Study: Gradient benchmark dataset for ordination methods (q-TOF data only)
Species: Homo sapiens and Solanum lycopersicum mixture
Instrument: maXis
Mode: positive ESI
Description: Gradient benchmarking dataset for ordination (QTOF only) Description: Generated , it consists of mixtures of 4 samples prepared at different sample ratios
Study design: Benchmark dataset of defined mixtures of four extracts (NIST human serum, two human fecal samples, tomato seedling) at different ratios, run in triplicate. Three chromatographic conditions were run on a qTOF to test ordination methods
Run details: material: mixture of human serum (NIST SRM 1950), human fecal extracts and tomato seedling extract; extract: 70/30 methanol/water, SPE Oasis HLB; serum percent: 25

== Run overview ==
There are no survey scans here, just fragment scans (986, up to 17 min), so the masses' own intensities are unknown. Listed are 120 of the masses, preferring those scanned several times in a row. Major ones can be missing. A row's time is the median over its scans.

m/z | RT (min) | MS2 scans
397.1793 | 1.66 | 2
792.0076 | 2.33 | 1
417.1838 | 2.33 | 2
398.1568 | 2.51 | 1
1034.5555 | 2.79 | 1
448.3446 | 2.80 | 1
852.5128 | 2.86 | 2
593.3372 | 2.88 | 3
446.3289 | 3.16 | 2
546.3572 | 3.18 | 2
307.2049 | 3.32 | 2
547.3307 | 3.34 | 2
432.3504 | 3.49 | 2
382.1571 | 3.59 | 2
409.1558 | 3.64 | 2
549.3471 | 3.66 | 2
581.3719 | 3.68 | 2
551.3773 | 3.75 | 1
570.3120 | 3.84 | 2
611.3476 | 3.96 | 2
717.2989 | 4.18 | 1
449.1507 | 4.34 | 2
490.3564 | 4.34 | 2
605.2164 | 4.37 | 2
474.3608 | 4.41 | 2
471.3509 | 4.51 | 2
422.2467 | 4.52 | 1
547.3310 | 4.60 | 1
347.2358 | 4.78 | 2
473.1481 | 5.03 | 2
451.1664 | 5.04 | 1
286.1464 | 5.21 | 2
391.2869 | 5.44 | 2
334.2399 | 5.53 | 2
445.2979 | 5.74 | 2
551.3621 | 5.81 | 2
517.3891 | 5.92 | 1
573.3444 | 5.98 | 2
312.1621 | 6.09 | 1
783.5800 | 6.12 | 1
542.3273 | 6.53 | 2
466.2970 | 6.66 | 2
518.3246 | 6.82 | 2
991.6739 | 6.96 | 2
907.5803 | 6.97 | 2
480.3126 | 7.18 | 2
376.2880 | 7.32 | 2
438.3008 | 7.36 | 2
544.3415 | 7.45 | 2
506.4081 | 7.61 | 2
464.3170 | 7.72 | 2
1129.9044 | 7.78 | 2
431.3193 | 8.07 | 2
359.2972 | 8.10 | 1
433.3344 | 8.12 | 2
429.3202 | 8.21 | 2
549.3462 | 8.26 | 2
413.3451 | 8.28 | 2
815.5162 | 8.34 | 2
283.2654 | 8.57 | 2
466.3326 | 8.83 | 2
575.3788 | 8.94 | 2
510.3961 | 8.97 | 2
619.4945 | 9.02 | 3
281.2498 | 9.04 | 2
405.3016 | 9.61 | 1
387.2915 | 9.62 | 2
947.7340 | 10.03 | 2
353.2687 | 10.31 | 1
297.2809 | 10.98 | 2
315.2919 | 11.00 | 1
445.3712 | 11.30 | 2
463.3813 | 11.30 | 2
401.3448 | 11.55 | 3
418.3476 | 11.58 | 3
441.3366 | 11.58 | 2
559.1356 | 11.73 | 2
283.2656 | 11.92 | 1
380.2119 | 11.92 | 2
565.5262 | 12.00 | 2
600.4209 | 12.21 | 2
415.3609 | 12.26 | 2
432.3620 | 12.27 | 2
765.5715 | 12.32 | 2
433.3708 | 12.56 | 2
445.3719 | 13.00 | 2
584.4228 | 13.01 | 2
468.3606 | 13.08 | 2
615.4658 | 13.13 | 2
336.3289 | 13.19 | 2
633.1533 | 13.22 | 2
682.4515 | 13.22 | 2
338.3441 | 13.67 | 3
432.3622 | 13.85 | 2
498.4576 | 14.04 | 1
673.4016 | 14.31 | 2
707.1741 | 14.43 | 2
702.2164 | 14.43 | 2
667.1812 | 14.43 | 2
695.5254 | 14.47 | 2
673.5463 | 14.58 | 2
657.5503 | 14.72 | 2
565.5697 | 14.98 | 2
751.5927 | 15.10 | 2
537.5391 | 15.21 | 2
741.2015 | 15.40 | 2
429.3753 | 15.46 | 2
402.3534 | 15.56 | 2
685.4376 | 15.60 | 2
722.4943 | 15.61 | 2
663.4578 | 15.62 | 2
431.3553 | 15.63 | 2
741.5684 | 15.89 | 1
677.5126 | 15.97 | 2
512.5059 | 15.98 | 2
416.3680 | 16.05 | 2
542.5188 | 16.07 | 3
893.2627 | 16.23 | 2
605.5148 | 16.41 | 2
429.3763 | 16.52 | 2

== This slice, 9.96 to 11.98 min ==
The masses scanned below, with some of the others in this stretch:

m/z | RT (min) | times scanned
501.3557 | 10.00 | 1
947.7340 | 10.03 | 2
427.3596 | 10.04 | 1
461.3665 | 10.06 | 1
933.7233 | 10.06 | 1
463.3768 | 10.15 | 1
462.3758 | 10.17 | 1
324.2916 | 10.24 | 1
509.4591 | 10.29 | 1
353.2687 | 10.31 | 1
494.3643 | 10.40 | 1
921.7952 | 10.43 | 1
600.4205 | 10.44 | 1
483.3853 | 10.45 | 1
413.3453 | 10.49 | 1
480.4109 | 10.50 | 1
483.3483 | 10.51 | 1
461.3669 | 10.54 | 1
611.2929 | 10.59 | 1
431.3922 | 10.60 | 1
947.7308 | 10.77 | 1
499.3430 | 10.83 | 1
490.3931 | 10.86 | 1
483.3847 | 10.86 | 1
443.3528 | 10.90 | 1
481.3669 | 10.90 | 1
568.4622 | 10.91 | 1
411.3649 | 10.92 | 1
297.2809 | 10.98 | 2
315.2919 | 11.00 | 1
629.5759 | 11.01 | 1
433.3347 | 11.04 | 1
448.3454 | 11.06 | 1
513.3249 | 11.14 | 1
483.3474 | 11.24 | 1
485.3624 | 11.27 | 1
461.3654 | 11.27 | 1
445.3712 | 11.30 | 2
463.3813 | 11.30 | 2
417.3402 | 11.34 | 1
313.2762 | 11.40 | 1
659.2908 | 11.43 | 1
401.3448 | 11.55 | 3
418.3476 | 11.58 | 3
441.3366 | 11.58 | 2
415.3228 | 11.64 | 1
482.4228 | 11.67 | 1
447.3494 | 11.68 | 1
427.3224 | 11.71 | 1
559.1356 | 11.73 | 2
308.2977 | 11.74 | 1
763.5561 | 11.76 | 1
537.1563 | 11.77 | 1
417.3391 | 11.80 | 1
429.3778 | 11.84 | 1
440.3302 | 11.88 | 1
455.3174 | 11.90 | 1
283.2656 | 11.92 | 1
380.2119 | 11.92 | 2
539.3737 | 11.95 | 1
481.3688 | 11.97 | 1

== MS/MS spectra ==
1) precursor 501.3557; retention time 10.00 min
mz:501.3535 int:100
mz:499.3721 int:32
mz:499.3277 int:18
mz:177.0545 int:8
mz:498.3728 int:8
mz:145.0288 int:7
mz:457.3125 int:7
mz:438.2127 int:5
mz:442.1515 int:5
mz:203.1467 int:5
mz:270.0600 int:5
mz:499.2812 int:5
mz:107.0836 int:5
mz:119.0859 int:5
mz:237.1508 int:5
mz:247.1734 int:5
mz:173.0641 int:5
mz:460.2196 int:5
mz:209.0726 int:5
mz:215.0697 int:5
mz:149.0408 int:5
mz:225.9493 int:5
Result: Low-mass fragments fit 119.0859 C9H11+. No formula scored well. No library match.

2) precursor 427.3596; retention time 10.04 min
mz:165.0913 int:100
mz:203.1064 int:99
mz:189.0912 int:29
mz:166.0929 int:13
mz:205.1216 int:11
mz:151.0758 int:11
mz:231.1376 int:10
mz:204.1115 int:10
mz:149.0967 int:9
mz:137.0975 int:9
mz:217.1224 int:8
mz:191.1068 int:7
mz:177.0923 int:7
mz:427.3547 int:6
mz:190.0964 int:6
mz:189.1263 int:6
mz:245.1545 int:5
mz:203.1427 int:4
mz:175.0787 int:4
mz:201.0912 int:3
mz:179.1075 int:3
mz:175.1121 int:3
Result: The ion is C29H47O2+. Estimated probability 0.93.
Peak formulas, by exact mass: m/z 149.0967 C10H13O+ | m/z 151.0758 C9H11O2+ | m/z 165.0913 C10H13O2+ | m/z 189.0912 C12H13O2+ | m/z 191.1068 C12H15O2+ | m/z 203.1064 C13H15O2+ | m/z 203.1427 C14H19O+ | m/z 205.1216 C13H17O2+ | m/z 217.1224 C14H17O2+ | m/z 231.1376 C15H19O2+ loss of C14H28 | m/z 245.1545 C16H21O2+ loss of C13H26 | m/z 427.3547 precursor
Candidates, with the chance of each: CC(C)=CCCC(C)=CCCC(C)CCCC1(C)CCc2c(C)c(O)c(C)c(C)c2O1 as [M+H]+: 0.19 | Cc1c(C)c2c(c(C)c1O)CC(=O)C(C)(CCCC(C)CCCC(C)CCCC(C)C)O2 as [M+H-H2O]+: 0.07 | none of these: 0.74

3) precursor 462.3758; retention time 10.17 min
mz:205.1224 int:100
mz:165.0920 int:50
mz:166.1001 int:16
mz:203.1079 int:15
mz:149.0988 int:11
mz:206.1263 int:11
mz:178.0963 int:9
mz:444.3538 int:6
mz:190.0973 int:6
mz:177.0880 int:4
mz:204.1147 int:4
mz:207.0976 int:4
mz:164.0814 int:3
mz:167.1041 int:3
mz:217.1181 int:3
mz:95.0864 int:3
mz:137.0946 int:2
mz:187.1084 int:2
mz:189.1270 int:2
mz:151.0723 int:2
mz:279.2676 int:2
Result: Candidate ion formulas, none certain: C25H53NO4P+ 0.10. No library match.

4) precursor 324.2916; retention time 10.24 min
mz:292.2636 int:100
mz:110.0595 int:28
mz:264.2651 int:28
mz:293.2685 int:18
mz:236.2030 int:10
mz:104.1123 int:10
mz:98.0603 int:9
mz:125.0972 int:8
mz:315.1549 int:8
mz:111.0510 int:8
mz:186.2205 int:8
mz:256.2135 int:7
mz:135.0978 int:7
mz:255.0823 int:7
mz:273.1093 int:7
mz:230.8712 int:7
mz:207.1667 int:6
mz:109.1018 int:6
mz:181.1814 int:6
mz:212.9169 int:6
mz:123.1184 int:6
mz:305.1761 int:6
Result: The ion is C20H38NO2+. Estimated probability 0.97.
Peak formulas, by exact mass: m/z 98.0603 C5H8NO+ | m/z 109.1018 C8H13+ | m/z 110.0595 C6H8NO+ | m/z 292.2636 C19H34NO+ loss of CH4O

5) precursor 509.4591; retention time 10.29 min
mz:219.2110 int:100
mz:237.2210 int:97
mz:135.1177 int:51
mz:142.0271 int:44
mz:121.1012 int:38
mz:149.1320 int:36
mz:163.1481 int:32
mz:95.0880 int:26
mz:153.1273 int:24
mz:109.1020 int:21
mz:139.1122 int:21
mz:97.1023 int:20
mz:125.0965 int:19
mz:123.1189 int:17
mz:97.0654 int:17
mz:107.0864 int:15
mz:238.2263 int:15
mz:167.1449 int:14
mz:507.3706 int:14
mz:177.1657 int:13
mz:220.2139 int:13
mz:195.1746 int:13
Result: The ion is C32H61O4+. Estimated probability 1.00.
Peak formulas, by exact mass: m/z 97.0654 C6H9O+ | m/z 107.0864 C8H11+ | m/z 109.1020 C8H13+ | m/z 121.1012 C9H13+ | m/z 125.0965 C8H13O+ | m/z 135.1177 C10H15+ | m/z 139.1122 C9H15O+ | m/z 149.1320 C11H17+ | m/z 153.1273 C10H17O+ | m/z 163.1481 C12H19+ | m/z 195.1746 C13H23O+ | m/z 219.2110 C16H27+ | m/z 237.2210 C16H29O+

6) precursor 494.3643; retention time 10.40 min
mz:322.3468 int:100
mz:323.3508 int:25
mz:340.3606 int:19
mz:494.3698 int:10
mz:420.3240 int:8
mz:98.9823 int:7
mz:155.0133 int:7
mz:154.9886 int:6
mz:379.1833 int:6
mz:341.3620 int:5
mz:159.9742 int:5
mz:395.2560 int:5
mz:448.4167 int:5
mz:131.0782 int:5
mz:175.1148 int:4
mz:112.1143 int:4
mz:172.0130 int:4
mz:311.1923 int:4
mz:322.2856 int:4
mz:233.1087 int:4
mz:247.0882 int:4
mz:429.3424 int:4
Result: Likely the lipid LPE O-20:1 (C25H52NO6P, [M+H]+). Estimated probability 0.76.
Peak formulas, by exact mass: m/z 154.9886 C6H4O3P+ | m/z 322.3468 C22H44N+ loss of C3H9O6P | m/z 395.2560 C19H40O6P+ loss of C6H13N | m/z 420.3240 C22H47NO4P+ loss of C3H6O2

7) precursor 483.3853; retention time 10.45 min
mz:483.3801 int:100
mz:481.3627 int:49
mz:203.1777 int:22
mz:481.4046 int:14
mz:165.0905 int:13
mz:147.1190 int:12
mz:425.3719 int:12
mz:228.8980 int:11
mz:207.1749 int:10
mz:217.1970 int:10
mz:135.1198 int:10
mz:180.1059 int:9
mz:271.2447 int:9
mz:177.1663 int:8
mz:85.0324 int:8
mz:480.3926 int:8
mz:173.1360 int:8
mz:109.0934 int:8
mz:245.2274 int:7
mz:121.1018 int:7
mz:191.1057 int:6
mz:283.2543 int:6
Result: Low-mass fragments fit 121.1018 C9H13+. No formula scored well. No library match.

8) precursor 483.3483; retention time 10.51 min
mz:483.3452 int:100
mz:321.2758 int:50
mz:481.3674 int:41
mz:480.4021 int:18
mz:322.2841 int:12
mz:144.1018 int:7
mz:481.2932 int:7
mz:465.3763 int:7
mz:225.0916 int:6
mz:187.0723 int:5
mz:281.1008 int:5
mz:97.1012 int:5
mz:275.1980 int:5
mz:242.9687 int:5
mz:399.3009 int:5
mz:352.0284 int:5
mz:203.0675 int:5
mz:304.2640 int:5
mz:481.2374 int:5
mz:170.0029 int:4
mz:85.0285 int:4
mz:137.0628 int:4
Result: Low-mass fragments fit 97.1012 C7H13+, 85.0285 C4H5O2+. No formula scored well. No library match.

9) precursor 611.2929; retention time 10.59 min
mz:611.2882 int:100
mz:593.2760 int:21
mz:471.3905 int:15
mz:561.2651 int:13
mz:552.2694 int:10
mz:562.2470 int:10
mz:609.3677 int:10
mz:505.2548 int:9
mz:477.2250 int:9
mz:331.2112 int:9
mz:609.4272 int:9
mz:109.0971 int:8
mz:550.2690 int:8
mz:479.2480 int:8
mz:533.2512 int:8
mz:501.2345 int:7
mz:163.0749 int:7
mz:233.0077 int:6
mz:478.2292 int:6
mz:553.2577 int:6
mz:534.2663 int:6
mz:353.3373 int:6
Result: Precursor loses H2O to 593.2760, C5H8O4 to 479.2480. No formula scored well. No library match.

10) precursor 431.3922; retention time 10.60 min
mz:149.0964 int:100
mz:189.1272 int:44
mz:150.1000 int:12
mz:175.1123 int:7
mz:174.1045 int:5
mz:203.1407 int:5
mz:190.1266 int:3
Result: [M+H]+ of C29H50O2; a weak lead is alpha-Tocopherol, Cc1c(C)c2c(c(C)c1O)CCC(C)(CCCC(C)CCCC(C)CCCC(C)C)O2 or something close to it. Estimated probability 0.59. Class: Prenol lipids.
Peak formulas, by exact mass: m/z 149.0964 C10H13O+ | m/z 175.1123 C12H15O+ | m/z 189.1272 C13H17O+
Candidates for C29H50O2 [M+H]+, with the chance of each: alpha-Tocopherol, Cc1c(C)c2c(c(C)c1O)CCC(C)(CCCC(C)CCCC(C)CCCC(C)C)O2: 0.06 | Cc1cc(C)c2c(c1C)OC(C)(CCCC(C)CCCC(C)CCCC(C)C)C(O)C2: 0.06 | Cc1cc(C)c2c(c1C)OC(C)(CCCC(C)CCCC(C)CCCC(C)CO)CC2 (in silico): 0.06 | Cc1c(C)c2c(c(C)c1O)CC(C)(CCCC(C)CCCC(C)CCCC(C)C)OC2: 0.04 | none of these: 0.78

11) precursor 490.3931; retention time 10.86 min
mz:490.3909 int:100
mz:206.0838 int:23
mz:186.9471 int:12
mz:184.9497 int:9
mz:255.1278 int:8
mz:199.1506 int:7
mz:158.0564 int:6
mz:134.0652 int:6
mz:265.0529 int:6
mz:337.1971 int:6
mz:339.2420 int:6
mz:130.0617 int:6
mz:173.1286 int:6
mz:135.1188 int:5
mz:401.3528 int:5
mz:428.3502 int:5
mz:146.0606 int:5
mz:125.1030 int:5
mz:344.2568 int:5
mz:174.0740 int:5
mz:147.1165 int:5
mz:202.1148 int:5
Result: Tentative composition C30H52NO4+.

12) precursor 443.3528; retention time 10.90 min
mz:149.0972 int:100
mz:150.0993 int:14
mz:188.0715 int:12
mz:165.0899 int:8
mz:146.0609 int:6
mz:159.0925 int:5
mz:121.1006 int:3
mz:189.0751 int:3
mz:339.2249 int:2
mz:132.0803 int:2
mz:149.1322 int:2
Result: Tentative composition C29H47O3+. This scan alone may not settle the call.

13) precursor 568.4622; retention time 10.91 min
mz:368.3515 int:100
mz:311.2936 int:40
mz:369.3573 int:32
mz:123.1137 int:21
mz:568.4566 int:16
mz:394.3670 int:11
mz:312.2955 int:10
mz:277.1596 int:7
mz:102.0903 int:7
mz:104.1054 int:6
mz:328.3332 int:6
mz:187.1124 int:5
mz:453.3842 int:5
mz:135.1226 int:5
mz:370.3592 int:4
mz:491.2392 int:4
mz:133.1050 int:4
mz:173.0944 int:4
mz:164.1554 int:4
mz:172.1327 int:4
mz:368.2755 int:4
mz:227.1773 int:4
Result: C33H62NO6+; most likely C33H61NO6 as [M+H]+. No structure assigned. Estimated probability 0.80.
Peak formulas, by exact mass: m/z 172.1327 C9H18NO2+ | m/z 187.1124 C13H15O+ | m/z 277.1596 C20H21O+ | m/z 311.2936 C20H39O2+ | m/z 368.3515 C23H46NO2+ | m/z 394.3670 C25H48NO2+ loss of C8H14O4 | m/z 568.4566 precursor
Candidates for C33H61NO6 [M+H]+, with the chance of each: CCCCCCCCCCCCCCCCCC(=O)OCCN1C(C)(C)CC(OC(=O)CCC(=O)O)CC1(C)C (in silico): 0.21 | none of these: 0.79

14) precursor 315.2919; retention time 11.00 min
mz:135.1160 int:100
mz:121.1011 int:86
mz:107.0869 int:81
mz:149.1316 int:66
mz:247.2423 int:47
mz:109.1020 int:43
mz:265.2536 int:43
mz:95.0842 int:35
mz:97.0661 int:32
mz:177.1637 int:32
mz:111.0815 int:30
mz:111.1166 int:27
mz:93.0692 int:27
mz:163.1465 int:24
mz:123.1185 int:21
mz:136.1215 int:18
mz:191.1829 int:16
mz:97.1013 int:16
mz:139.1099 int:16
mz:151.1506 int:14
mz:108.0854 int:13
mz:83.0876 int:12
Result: Tentative composition C19H39O3+. This ion alone may not settle the call. Estimated probability 0.86.
Peak formulas, by exact mass: m/z 93.0692 C7H9+ | m/z 97.1013 C7H13+ | m/z 109.1020 C8H13+ | m/z 111.1166 C8H15+ | m/z 121.1011 C9H13+ | m/z 135.1160 C10H15+ | m/z 149.1316 C11H17+ | m/z 247.2423 C18H31+ | m/z 265.2536 C18H33O+

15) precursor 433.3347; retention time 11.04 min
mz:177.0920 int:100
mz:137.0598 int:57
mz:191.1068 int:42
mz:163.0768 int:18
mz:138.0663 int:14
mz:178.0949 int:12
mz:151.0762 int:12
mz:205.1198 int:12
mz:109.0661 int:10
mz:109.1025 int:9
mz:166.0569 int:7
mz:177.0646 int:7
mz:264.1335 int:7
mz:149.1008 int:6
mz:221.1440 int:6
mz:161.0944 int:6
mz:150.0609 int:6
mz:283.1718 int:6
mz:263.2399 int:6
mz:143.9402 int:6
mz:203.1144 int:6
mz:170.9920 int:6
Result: C27H45O4+; most likely C27H44O4 as [M+H]+. No structure assigned.

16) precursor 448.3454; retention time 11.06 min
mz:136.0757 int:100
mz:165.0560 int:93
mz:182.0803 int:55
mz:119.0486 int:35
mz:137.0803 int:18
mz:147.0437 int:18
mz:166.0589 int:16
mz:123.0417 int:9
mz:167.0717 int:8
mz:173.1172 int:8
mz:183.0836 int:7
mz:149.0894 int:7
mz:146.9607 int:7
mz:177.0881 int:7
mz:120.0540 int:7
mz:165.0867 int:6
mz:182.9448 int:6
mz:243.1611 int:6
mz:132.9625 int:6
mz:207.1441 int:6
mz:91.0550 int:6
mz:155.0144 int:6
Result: The ion is C27H46NO4+. This scan alone may not settle the call. Estimated probability 0.97.
Peak formulas, by exact mass: m/z 91.0550 C7H7+ | m/z 119.0486 C8H7O+ | m/z 136.0757 C8H10NO+ | m/z 147.0437 C9H7O2+ | m/z 173.1172 C9H17O3+ | m/z 182.0803 C9H12NO3+

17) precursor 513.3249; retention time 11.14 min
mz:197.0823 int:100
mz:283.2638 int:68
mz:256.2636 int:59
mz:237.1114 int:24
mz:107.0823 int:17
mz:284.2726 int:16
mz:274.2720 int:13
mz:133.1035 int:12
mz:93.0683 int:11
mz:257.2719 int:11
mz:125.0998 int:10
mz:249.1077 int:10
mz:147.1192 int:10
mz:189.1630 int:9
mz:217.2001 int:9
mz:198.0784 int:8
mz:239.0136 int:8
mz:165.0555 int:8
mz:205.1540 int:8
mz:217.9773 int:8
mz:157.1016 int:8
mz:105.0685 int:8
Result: Low-mass fragments fit 157.1016 C12H13+. No formula scored well. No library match.

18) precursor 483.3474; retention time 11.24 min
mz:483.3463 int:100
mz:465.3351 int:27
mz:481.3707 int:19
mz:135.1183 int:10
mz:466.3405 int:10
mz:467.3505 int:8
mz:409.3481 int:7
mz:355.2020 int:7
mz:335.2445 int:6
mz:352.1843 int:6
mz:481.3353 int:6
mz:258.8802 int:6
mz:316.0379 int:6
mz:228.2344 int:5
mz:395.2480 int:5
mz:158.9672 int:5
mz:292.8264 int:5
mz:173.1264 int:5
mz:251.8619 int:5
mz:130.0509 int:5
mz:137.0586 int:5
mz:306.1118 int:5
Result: Tentative composition C29H48NaO4+.

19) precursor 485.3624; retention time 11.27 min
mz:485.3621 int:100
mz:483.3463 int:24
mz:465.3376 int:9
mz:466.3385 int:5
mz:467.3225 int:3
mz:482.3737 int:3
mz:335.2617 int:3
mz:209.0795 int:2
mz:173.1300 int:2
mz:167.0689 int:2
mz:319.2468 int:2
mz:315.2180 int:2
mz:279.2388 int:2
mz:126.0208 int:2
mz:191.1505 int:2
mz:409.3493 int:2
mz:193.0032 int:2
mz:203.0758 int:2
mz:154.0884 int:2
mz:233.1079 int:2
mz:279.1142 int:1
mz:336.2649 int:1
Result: The ion is C29H50NaO4+. This ion alone may not settle the call.

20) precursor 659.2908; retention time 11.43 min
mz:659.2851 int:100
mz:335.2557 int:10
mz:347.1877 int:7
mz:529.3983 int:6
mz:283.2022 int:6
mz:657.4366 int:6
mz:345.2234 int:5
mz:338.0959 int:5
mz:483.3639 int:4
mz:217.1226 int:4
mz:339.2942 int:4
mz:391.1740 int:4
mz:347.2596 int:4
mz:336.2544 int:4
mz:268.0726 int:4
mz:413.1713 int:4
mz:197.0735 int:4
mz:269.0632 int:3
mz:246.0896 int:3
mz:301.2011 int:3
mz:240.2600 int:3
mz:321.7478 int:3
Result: Tentative composition C37H40N4NaO6+. This scan alone may not settle the call.

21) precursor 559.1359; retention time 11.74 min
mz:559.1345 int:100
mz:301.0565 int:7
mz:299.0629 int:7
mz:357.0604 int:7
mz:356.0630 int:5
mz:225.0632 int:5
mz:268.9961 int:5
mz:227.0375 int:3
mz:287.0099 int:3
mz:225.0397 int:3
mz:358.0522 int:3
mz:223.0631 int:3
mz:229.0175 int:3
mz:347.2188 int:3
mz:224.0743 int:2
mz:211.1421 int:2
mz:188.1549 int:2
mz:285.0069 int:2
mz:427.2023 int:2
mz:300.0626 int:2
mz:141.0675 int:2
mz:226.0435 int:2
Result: No formula scored well. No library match.

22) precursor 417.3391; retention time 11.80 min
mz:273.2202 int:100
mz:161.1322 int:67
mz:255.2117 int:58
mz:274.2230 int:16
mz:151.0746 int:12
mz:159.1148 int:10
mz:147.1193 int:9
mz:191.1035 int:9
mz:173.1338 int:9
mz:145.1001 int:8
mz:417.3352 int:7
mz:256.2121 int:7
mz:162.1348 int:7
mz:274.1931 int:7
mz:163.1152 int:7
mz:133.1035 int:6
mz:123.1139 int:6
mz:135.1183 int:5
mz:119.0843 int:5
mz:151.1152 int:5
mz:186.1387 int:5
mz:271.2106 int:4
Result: [M+H]+ of C27H44O3; a weak lead is Tigogenin, CC1CCC2(OC1)OC1CC3C4CCC5CC(O)CCC5(C)C4CCC3(C)C1C2C or something close to it. This scan alone may not settle the call. Estimated probability 0.70.
Peak formulas, by exact mass: m/z 151.0746 C9H11O2+ | m/z 161.1322 C12H17+ | m/z 255.2117 C19H27+ loss of C8H18O3 | m/z 273.2202 C19H29O+ loss of C8H16O2 | m/z 417.3352 precursor
Candidates for C27H44O3 [M+H]+, with the chance of each: Tigogenin, CC1CCC2(OC1)OC1CC3C4CCC5CC(O)CCC5(C)C4CCC3(C)C1C2C: 0.34 | CC1CCC2(OC1)OC1CC3C4CCC5CCC(O)CC5(C)C4CCC3(C)C1C2C: 0.19 | CC1CCC2(OC1)OC1CC3C4CCC5CCCCC5(C)C4CC(O)C3(C)C1C2C: 0.06 | CC1=C(CCC(C)CO)OC2CC3C4CCC5CC(O)CCC5(C)C4CCC3(C)C12: 0.05 | none of these: 0.36

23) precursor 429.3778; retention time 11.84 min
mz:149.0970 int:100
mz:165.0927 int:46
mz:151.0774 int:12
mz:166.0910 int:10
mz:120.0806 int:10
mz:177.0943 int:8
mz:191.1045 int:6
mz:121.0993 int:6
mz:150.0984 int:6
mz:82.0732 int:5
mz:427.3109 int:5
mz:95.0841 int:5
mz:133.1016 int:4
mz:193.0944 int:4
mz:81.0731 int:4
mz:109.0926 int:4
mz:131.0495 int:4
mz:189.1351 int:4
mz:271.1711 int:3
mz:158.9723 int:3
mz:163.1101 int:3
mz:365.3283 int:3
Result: Tentative composition C29H49O2+. This scan alone may not settle the call. Estimated probability 0.69.
Peak formulas, by exact mass: m/z 133.1016 C10H13+ | m/z 149.0970 C10H13O+

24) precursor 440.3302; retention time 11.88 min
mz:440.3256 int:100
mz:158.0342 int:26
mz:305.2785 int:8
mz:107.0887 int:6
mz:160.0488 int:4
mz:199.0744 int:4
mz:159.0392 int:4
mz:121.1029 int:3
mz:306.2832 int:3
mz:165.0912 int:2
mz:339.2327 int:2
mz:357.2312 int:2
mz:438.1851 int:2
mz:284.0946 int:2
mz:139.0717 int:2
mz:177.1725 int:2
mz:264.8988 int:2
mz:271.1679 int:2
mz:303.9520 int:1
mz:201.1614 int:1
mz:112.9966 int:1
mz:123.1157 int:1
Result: Tentative composition C27H42N3O2+. Estimated probability 0.52.
Peak formulas, by exact mass: m/z 165.0912 C10H13O2+ | m/z 339.2327 C23H31O2+ loss of C4H11N3 | m/z 440.3256 precursor
Candidates for C27H41N3O2 [M+H]+, with the chance of each: CCC1(O)CCC2C(CCC3C2CCC2(C)C3CCC2C(C)(O)Cn2cc(C#N)cn2)C1: 0.05 | CC1CC2C(CCC3C2CCC2(C)C3CCC2C(C)(O)Cn2cc(C#N)cn2)CC1(C)O: 0.05 | none of these: 0.90

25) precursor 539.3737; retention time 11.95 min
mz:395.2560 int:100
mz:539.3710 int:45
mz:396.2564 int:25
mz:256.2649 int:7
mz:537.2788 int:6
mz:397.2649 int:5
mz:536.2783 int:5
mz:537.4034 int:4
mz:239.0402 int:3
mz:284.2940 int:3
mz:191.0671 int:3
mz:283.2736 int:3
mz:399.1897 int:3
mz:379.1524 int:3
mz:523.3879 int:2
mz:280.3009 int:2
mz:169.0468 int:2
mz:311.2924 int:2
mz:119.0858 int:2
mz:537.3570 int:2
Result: C32H52NaO5+; most likely C32H52O5 as [M+Na]+. No structure assigned. Estimated probability 0.75.
Peak formulas, by exact mass: m/z 395.2560 C24H36NaO3+ loss of C8H16O2 | m/z 539.3710 precursor
Candidates for C32H52O5 [M+Na]+, with the chance of each: CCCCCCCC(=O)OC1CCC2(C)C(CCC3C2CC(=O)C2(C)C(C(C)CCC(=O)O)CCC32)C1 (in silico): 0.15 | none of these: 0.85

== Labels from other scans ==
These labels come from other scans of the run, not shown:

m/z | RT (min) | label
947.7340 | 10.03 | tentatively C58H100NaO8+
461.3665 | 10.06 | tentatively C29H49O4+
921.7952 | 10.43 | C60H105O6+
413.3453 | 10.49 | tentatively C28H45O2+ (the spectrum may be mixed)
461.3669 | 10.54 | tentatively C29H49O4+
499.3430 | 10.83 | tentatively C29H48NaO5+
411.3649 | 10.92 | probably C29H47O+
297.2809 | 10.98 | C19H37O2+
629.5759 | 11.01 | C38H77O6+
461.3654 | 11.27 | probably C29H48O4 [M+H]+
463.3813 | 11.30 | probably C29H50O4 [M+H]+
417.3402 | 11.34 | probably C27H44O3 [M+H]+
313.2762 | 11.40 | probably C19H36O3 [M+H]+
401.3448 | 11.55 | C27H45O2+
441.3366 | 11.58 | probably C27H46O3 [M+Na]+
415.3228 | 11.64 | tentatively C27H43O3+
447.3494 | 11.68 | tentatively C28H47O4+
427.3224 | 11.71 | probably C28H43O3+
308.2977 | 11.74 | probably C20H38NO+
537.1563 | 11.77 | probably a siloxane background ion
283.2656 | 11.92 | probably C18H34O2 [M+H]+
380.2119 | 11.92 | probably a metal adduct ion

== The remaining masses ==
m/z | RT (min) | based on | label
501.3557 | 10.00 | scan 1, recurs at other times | unknown (perhaps background, or a peak's tail)
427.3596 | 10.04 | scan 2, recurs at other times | C29H47O2+ (perhaps background, or a peak's tail)
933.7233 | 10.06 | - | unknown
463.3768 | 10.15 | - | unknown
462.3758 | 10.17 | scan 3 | unknown
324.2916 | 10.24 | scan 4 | C20H38NO2+
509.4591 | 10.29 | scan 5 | C32H61O4+
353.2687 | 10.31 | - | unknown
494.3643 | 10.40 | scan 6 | likely LPE O-20:1, C25H52NO6P [M+H]+
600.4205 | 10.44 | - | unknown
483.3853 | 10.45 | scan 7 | unknown
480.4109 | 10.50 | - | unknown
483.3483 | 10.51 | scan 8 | unknown
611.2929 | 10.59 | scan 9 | unknown
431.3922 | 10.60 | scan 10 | tentatively alpha-Tocopherol or an isomer, C29H50O2 [M+H]+
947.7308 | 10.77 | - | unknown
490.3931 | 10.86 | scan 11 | tentatively C30H52NO4+
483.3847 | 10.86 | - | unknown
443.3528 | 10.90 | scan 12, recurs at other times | tentatively C29H47O3+ (perhaps background, or a peak's tail)
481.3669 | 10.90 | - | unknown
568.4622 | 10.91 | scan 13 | probably C33H61NO6 [M+H]+
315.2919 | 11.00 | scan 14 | tentatively C19H39O3+
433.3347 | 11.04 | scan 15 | probably C27H44O4 [M+H]+
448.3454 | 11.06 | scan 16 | probably C27H46NO4+
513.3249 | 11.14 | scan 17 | unknown
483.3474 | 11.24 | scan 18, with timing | probably [M+Na]+ of the molecule that gives 461.3654 (C29H48O4)
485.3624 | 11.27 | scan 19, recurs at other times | probably C29H50NaO4+ (perhaps background, or a peak's tail)
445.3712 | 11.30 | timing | probably [M+H-H2O]+ of the molecule that gives 463.3813 (C29H50O4)
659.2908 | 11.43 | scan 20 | tentatively C37H40N4NaO6+
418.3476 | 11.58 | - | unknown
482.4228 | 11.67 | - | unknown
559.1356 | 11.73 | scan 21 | unknown
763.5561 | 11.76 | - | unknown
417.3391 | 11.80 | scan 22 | tentatively Tigogenin or an isomer, C27H44O3 [M+H]+
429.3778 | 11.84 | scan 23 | tentatively C29H49O2+
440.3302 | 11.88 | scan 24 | tentatively C27H42N3O2+
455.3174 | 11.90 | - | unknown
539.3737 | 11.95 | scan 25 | probably C32H52O5 [M+Na]+
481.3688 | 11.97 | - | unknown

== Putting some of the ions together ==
- At 11.27 min, 2 masses probably come from one molecule, C29H48O4: 461.3654 [M+H]+ and 483.3474 [M+Na]+.
- At 11.30 min, 2 masses probably come from one molecule, C29H50O4: 463.3813 [M+H]+ and 445.3712 [M+H-H2O]+.